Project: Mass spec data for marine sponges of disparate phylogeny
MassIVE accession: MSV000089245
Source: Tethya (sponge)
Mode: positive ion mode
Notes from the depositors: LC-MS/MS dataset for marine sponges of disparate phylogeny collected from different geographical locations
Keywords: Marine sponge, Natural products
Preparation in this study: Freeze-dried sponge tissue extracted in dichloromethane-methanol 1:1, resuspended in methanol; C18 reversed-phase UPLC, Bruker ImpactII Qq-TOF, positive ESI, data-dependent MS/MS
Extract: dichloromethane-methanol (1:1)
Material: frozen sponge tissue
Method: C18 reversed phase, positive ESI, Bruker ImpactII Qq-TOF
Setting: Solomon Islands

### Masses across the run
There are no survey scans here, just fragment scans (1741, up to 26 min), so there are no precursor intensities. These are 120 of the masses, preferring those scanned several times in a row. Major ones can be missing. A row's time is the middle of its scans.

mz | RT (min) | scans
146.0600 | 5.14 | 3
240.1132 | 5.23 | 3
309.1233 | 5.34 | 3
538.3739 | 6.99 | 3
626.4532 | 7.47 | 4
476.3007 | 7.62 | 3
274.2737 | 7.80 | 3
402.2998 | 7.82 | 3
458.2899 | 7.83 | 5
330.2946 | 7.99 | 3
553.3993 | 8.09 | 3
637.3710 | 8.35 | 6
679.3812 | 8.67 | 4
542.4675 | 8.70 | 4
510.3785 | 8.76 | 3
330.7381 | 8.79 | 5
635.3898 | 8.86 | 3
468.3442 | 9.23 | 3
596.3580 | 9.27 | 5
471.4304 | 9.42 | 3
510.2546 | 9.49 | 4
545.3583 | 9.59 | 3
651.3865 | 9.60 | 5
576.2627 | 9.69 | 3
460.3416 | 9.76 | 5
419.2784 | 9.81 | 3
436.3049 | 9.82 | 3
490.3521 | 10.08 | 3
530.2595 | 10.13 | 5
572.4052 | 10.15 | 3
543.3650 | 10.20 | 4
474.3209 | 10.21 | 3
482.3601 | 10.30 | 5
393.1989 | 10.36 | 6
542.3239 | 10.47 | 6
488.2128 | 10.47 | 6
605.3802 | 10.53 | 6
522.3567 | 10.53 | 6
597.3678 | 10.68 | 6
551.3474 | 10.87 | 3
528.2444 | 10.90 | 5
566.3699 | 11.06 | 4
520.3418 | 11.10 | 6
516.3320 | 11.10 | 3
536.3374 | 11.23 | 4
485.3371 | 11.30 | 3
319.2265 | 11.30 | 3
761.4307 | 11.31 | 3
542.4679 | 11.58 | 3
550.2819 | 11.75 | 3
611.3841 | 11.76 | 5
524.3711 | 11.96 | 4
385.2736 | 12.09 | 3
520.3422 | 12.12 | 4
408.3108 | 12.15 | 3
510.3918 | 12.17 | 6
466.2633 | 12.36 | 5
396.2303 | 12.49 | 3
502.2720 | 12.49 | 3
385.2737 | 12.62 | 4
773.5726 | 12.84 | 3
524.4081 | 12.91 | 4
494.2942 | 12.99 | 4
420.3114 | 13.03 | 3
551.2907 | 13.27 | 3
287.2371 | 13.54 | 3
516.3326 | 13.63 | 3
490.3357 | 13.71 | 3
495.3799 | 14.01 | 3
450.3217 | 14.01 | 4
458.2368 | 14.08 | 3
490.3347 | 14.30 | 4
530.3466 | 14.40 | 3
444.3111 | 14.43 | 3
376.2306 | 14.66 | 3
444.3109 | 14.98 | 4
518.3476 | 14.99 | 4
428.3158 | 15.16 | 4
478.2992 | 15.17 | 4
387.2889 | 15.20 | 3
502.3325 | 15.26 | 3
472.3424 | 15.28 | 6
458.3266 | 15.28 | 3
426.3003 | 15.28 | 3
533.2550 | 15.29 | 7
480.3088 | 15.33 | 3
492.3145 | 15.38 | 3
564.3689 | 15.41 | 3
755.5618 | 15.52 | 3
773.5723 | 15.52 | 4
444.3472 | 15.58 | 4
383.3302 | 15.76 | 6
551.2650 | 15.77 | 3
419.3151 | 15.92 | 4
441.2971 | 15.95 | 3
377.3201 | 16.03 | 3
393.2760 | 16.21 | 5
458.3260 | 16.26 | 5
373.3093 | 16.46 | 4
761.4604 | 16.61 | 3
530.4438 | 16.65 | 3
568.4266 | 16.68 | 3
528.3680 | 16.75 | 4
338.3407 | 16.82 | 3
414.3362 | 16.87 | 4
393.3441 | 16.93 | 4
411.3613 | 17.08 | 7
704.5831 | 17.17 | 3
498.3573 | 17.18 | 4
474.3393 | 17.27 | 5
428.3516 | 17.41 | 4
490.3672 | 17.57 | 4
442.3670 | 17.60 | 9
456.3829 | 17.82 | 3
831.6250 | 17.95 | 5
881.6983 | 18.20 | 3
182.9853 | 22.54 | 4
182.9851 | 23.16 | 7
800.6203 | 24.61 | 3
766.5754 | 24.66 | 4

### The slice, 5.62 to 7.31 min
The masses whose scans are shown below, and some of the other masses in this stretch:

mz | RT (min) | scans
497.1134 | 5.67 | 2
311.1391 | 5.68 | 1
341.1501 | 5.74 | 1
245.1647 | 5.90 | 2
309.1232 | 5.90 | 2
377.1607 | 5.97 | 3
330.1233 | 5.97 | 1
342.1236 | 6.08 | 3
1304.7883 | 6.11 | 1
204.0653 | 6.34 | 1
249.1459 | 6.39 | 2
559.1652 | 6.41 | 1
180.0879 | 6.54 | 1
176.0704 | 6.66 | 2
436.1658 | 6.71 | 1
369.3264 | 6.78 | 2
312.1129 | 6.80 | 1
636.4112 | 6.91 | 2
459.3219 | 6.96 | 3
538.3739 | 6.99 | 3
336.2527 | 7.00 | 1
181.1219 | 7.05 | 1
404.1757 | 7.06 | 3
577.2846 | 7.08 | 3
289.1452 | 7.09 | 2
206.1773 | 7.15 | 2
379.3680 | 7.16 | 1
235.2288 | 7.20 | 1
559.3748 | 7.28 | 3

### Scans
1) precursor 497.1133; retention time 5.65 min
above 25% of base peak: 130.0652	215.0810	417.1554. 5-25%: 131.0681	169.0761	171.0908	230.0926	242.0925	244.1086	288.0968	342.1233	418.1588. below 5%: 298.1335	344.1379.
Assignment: Precursor loses SO3 to 417.1554. Low-mass fragments fit 130.0652 C9H8N+. Often a marker: 130.0652 (indole methylene); isomers are possible.

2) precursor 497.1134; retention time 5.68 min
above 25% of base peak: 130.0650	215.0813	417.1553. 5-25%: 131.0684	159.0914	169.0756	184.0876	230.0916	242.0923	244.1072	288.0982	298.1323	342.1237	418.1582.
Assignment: Precursor loses SO3 to 417.1553. Low-mass fragments fit 130.0650 C9H8N+. Often a marker: 130.0650 (indole methylene); isomers are possible.

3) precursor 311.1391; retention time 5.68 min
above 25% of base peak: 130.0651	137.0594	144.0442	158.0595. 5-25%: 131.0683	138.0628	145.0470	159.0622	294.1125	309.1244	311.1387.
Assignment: Ion C18H19N2O3+, likely [M+H]+ of C18H18N2O3; structure open.
Peak formulas, by exact mass: 130.0651: C9H8N+; 137.0594: C8H9O2+; 144.0442: C9H6NO+; 158.0595: C10H8NO+; 294.1125: C18H16NO3+ loss of NH3; 311.1387: C18H19N2O3+ precursor
Possible structures for C18H18N2O3 [M+H]+ (probability): O=C(CNCCc1ccc(O)c(O)c1)c1c[nH]c2ccccc12 (in silico), p=0.05; N-[2-(3,4-dihydroxyphenyl)ethyl]-2-(1H-indol-3-yl)acetamide, O=C(Cc1c[nH]c2ccccc12)NCCc1ccc(O)c(O)c1 (in silico), p=0.05; none of these, p=0.90

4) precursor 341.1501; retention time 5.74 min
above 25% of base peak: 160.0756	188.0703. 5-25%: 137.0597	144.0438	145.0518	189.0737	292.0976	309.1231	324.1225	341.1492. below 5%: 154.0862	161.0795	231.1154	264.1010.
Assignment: Ion C19H21N2O4+, likely [M+H]+ of C19H20N2O4; structure open.
Peak formulas, by exact mass: 137.0597: C8H9O2+; 144.0438: C9H6NO+; 160.0756: C10H10NO+; 188.0703: C11H10NO2+; 264.1010: C17H14NO2+ loss of C2H7NO2; 292.0976: C18H14NO3+; 309.1231: C18H17N2O3+ loss of CH4O; 324.1225: C19H18NO4+ loss of NH3; 341.1492: C19H21N2O4+ precursor

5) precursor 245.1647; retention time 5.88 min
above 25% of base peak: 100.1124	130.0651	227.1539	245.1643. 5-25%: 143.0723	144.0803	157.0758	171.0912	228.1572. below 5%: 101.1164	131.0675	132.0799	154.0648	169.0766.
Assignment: Ion C15H21N2O+, likely [M+H]+ of C15H20N2O; structure open.
Peak formulas, by exact mass: 100.1124: C6H14N+; 130.0651: C9H8N+; 132.0799: C9H10N+; 144.0803: C10H10N+; 157.0758: C10H9N2+ loss of C5H12O; 171.0912: C11H11N2+ loss of C4H10O; 227.1539: C15H19N2+ loss of H2O; 245.1643: C15H21N2O+ precursor
Possible structures for C15H20N2O [M+H]+ (probability): 1-(1H-indol-3-yl)-2-(3-methylbutylamino)ethanone, CC(C)CCNCC(=O)c1c[nH]c2ccccc12, p=0.50; 1-(1H-indol-3-yl)-2-(pentylamino)ethanone, CCCCCNCC(=O)c1c[nH]c2ccccc12, p=0.19; none of these, p=0.31

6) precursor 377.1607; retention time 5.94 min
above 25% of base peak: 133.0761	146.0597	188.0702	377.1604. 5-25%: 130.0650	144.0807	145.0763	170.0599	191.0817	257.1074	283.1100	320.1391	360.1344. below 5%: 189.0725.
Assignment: Ion C21H21N4O3+, likely [M+H]+ of C21H20N4O3; structure open. Likely class: Carboxylic acids and derivatives.
Peak formulas, by exact mass: 130.0650: C9H8N+; 133.0761: C8H9N2+; 144.0807: C10H10N+; 145.0763: C9H9N2+; 146.0597: C9H8NO+; 170.0599: C11H8NO+; 188.0702: C11H10NO2+; 191.0817: C10H11N2O2+; 257.1074: C18H13N2+; 320.1391: C19H18N3O2+ loss of C2H3NO; 360.1344: C21H18N3O3+ loss of NH3; 377.1604: C21H21N4O3+ precursor

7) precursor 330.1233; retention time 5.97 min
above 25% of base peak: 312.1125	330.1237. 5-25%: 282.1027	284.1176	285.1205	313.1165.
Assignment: Precursor loses H2O to 312.1125, CH2O2 to 284.1176. Tentative formulas, best first: C20H16N3O2+, score 0.87. Top candidate: [M+H]+ of C20H15N3O2. If C20H16N3O2+: assigned product ions: 312.1125 C20H14N3O+, 284.1176 C19H14N3+, 282.1027 C19H12N3+.

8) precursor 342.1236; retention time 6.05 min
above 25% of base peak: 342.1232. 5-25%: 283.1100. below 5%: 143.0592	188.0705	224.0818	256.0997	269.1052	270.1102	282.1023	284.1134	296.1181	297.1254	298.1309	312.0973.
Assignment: Ion formula probably C21H16N3O2+.
Peak formulas, by exact mass: 143.0592: C9H7N2+; 188.0705: C11H10NO2+; 224.0818: C13H10N3O+; 269.1052: C19H13N2+ loss of C2H3NO2; 282.1023: C19H12N3+ loss of C2H4O2; 296.1181: C20H14N3+ loss of CH2O2; 342.1232: C21H16N3O2+ precursor

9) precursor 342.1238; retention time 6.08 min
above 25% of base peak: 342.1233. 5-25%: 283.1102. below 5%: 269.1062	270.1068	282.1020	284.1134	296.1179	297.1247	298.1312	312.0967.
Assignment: Ion formula probably C21H16N3O2+.
Peak formulas, by exact mass: 269.1062: C19H13N2+ loss of C2H3NO2; 282.1020: C19H12N3+ loss of C2H4O2; 296.1179: C20H14N3+ loss of CH2O2; 298.1312: C20H16N3+ loss of CO2; 342.1233: C21H16N3O2+ precursor

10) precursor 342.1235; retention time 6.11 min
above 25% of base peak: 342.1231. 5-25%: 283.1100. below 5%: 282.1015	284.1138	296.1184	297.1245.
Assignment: Ion formula probably C21H16N3O2+.
Peak formulas, by exact mass: 282.1015: C19H12N3+ loss of C2H4O2; 296.1184: C20H14N3+ loss of CH2O2; 342.1231: C21H16N3O2+ precursor

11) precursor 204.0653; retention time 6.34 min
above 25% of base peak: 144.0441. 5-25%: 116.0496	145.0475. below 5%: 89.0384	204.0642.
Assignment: The ion is C11H10NO3+.
Peak formulas, by exact mass: 116.0496: C8H6N+ loss of C3H4O3; 144.0441: C9H6NO+ loss of C2H4O2; 204.0642: C11H10NO3+ precursor

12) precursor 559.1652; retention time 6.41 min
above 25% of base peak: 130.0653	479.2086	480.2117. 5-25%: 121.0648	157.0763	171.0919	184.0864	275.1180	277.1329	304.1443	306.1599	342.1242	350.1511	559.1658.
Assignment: Precursor loses SO3 to 479.2086. Low-mass fragments fit 130.0653 C9H8N+. Often a marker: 130.0653 (indole methylene); isomers are possible.

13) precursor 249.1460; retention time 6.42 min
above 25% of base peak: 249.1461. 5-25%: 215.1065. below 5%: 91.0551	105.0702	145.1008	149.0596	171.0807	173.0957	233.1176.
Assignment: The ion is C13H22NaO3+. This ion alone may not settle the call.

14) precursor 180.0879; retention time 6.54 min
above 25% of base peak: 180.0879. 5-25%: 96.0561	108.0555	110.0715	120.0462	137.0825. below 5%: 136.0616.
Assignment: Ion C7H10N5O+, likely [M+H]+ of C7H9N5O; structure open.
Peak formulas, by exact mass: 96.0561: C4H6N3+ loss of C3H4N2O; 108.0555: C5H6N3+ loss of C2H4N2O; 110.0715: C5H8N3+ loss of C2H2N2O; 136.0616: C5H6N5+ loss of C2H4O; 137.0825: C6H9N4+ loss of HNCO; 180.0879: C7H10N5O+ precursor
Possible structures for C7H9N5O [M+H]+ (probability): 3, 7-dimethylisoguanine (1), Cn1cnc2c1c(=N)nc(O)n2C, p=0.42; Cn1cnc2c1c(O)nc(=N)n2C, p=0.06; none of these, p=0.52

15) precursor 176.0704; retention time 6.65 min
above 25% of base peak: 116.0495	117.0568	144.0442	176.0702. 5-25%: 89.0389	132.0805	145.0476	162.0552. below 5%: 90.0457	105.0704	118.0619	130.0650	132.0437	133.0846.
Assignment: Ion C10H10NO2+, likely [M+H]+ of C10H9NO2; structure open.
Peak formulas, by exact mass: 89.0389: C7H5+ loss of C3H5NO2; 116.0495: C8H6N+ loss of C2H4O2; 132.0805: C9H10N+ loss of CO2; 144.0442: C9H6NO+ loss of CH4O; 162.0552: C9H8NO2+ loss of CH2; 176.0702: C10H10NO2+ precursor

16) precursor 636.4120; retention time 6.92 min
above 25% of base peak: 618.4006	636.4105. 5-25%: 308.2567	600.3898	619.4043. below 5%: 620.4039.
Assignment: Ion C35H58NO9+, likely [M+H]+ of C35H57NO9; structure open.
Peak formulas, by exact mass: 308.2567: C19H34NO2+; 600.3898: C35H54NO7+ loss of 2 H2O; 618.4006: C35H56NO8+ loss of H2O; 636.4105: C35H58NO9+ precursor

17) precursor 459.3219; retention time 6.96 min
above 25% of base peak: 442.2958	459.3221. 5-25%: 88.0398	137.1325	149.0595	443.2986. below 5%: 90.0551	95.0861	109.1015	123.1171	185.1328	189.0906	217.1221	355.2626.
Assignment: The ion is C27H43N2O4+.
Peak formulas, by exact mass: 88.0398: C3H6NO2+; 90.0551: C3H8NO2+; 95.0861: C7H11+; 109.1015: C8H13+; 149.0595: C9H9O2+; 185.1328: C14H17+; 189.0906: C12H13O2+; 217.1221: C14H17O2+; 355.2626: C24H35O2+; 442.2958: C27H40NO4+ loss of NH3; 459.3221: C27H43N2O4+ precursor

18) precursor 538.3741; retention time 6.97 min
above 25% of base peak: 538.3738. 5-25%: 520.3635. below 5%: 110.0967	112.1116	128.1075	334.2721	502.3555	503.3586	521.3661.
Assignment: Ion formula probably C30H52NO7+.
Peak formulas, by exact mass: 110.0967: C7H12N+; 112.1116: C7H14N+; 128.1075: C7H14NO+; 334.2721: C21H36NO2+; 502.3555: C30H48NO5+ loss of 2 H2O; 520.3635: C30H50NO6+ loss of H2O; 538.3738: C30H52NO7+ precursor

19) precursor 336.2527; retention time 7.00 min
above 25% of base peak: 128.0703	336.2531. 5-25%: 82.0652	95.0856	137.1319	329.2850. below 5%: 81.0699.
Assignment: The ion is C20H34NO3+.
Peak formulas, by exact mass: 81.0699: C6H9+; 82.0652: C5H8N+; 95.0856: C7H11+; 128.0703: C6H10NO2+; 336.2531: C20H34NO3+ precursor

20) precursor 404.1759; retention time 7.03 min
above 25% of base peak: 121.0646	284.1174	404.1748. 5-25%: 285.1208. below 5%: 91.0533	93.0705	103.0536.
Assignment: Low-mass fragments fit 93.0705 C7H9+. Tentative formulas, best first: C18H30NO7S+, score 0.09.

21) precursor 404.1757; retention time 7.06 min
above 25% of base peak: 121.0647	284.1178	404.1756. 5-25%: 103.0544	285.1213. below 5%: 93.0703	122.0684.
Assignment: Low-mass fragments fit 103.0544 C8H7+, 93.0703 C7H9+.

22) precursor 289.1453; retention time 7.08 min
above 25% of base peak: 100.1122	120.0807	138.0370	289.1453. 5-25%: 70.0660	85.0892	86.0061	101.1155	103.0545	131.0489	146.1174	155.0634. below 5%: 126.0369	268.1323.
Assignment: Low-mass fragments fit 120.0807 C8H10N+, 103.0545 C8H7+, 70.0660 C4H8N+. Often a marker: 120.0807 (phenylalanine immonium); isomers are possible.

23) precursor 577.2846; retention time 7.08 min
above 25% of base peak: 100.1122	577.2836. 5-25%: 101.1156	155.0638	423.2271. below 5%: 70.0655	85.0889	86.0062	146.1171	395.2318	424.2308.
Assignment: Ion C32H41N4O4S+, likely [M+H]+ of C32H40N4O4S; structure open.
Peak formulas, by exact mass: 100.1122: C6H14N+; 155.0638: C7H11N2S+; 423.2271: C25H31N2O4+; 577.2836: C32H41N4O4S+ precursor
Possible structures for C32H40N4O4S [M+H]+ (probability): CC(C)C(C(=O)OC(Cc1ccccc1)C(=O)NC(Cc1ccccc1)C(=O)N1CCCC1c1nccs1)N(C)C (in silico), p=0.14; none of these, p=0.86

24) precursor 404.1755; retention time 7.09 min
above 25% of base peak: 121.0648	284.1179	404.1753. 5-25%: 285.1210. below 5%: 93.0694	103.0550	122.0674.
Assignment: Low-mass fragments fit 103.0550 C8H7+, 93.0694 C7H9+.

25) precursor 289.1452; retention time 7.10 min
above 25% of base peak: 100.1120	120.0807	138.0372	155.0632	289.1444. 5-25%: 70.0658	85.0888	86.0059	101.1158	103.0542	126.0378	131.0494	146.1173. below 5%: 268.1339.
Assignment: Low-mass fragments fit 120.0807 C8H10N+, 103.0542 C8H7+, 70.0658 C4H8N+. Often a marker: 120.0807 (phenylalanine immonium); isomers are possible.

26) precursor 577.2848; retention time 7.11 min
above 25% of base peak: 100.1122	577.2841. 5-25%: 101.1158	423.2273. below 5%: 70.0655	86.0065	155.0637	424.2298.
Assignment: Ion C32H41N4O4S+, likely [M+H]+ of C32H40N4O4S; structure open.
Peak formulas, by exact mass: 70.0655: C4H8N+; 100.1122: C6H14N+; 155.0637: C7H11N2S+; 577.2841: C32H41N4O4S+ precursor
Possible structures for C32H40N4O4S [M+H]+ (probability): CC(C)C(C(=O)OC(Cc1ccccc1)C(=O)NC(Cc1ccccc1)C(=O)N1CCCC1c1nccs1)N(C)C (in silico), p=0.14; none of these, p=0.86

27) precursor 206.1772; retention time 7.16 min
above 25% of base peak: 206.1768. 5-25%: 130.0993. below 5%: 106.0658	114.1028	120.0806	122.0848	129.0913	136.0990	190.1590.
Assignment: No confident match or formula.

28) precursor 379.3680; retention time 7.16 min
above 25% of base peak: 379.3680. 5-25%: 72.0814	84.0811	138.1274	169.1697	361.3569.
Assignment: Ion C24H47N2O+, likely [M+H]+ of C24H46N2O; structure open.
Peak formulas, by exact mass: 72.0814: C4H10N+; 84.0811: C5H10N+; 138.1274: C9H16N+; 169.1697: C10H21N2+; 361.3569: C24H45N2+ loss of H2O; 379.3680: C24H47N2O+ precursor

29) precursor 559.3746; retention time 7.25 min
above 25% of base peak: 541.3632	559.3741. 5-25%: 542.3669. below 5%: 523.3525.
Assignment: Ion formula probably C32H51N2O6+.
Peak formulas, by exact mass: 523.3525: C32H47N2O4+ loss of 2 H2O; 541.3632: C32H49N2O5+ loss of H2O; 559.3741: C32H51N2O6+ precursor
Possible structures for C32H50N2O6 [M+H]+ (probability): CC1CC(C)CC(C)C(O)C(C#N)=CC=CCC(C2CCCC2C(=O)N2CCOCC2)OC(=O)CC(O)C(C)C1, p=0.12; CC1(C)CC(C(CC(=O)O)NC(=O)CON=C2C=C3CCC4C(CCC5(C)C4CCC5(C)O)C3(C)CC2)CCO1, p=0.04; none of these, p=0.84

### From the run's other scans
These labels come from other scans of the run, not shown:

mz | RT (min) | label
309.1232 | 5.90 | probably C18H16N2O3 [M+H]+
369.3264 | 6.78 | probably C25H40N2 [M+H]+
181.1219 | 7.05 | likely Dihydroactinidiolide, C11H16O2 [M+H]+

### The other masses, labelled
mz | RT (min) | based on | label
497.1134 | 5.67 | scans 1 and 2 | unassigned
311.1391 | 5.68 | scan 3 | probably C18H18N2O3 [M+H]+
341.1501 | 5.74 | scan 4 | probably C19H20N2O4 [M+H]+
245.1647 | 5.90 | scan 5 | probably C15H20N2O [M+H]+
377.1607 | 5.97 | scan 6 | probably C21H20N4O3 [M+H]+
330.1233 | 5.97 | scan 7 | unassigned
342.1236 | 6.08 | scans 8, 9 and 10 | tentatively C21H16N3O2+
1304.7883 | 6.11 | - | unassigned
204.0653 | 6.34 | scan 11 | C11H10NO3+
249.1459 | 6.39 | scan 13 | probably C13H22NaO3+
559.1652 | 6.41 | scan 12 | unassigned
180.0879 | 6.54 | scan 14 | probably C7H9N5O [M+H]+
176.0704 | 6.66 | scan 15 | probably C10H9NO2 [M+H]+
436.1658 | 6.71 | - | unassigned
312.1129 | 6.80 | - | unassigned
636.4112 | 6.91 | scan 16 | probably C35H57NO9 [M+H]+
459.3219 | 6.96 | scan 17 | C27H43N2O4+
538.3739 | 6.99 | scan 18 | tentatively C30H52NO7+
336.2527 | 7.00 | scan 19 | C20H34NO3+
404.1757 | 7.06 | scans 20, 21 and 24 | unassigned
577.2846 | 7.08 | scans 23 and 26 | probably C32H40N4O4S [M+H]+
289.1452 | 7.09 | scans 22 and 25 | unassigned
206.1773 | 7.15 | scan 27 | unassigned
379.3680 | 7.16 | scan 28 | probably C24H46N2O [M+H]+
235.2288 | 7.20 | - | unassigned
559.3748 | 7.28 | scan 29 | tentatively C32H51N2O6+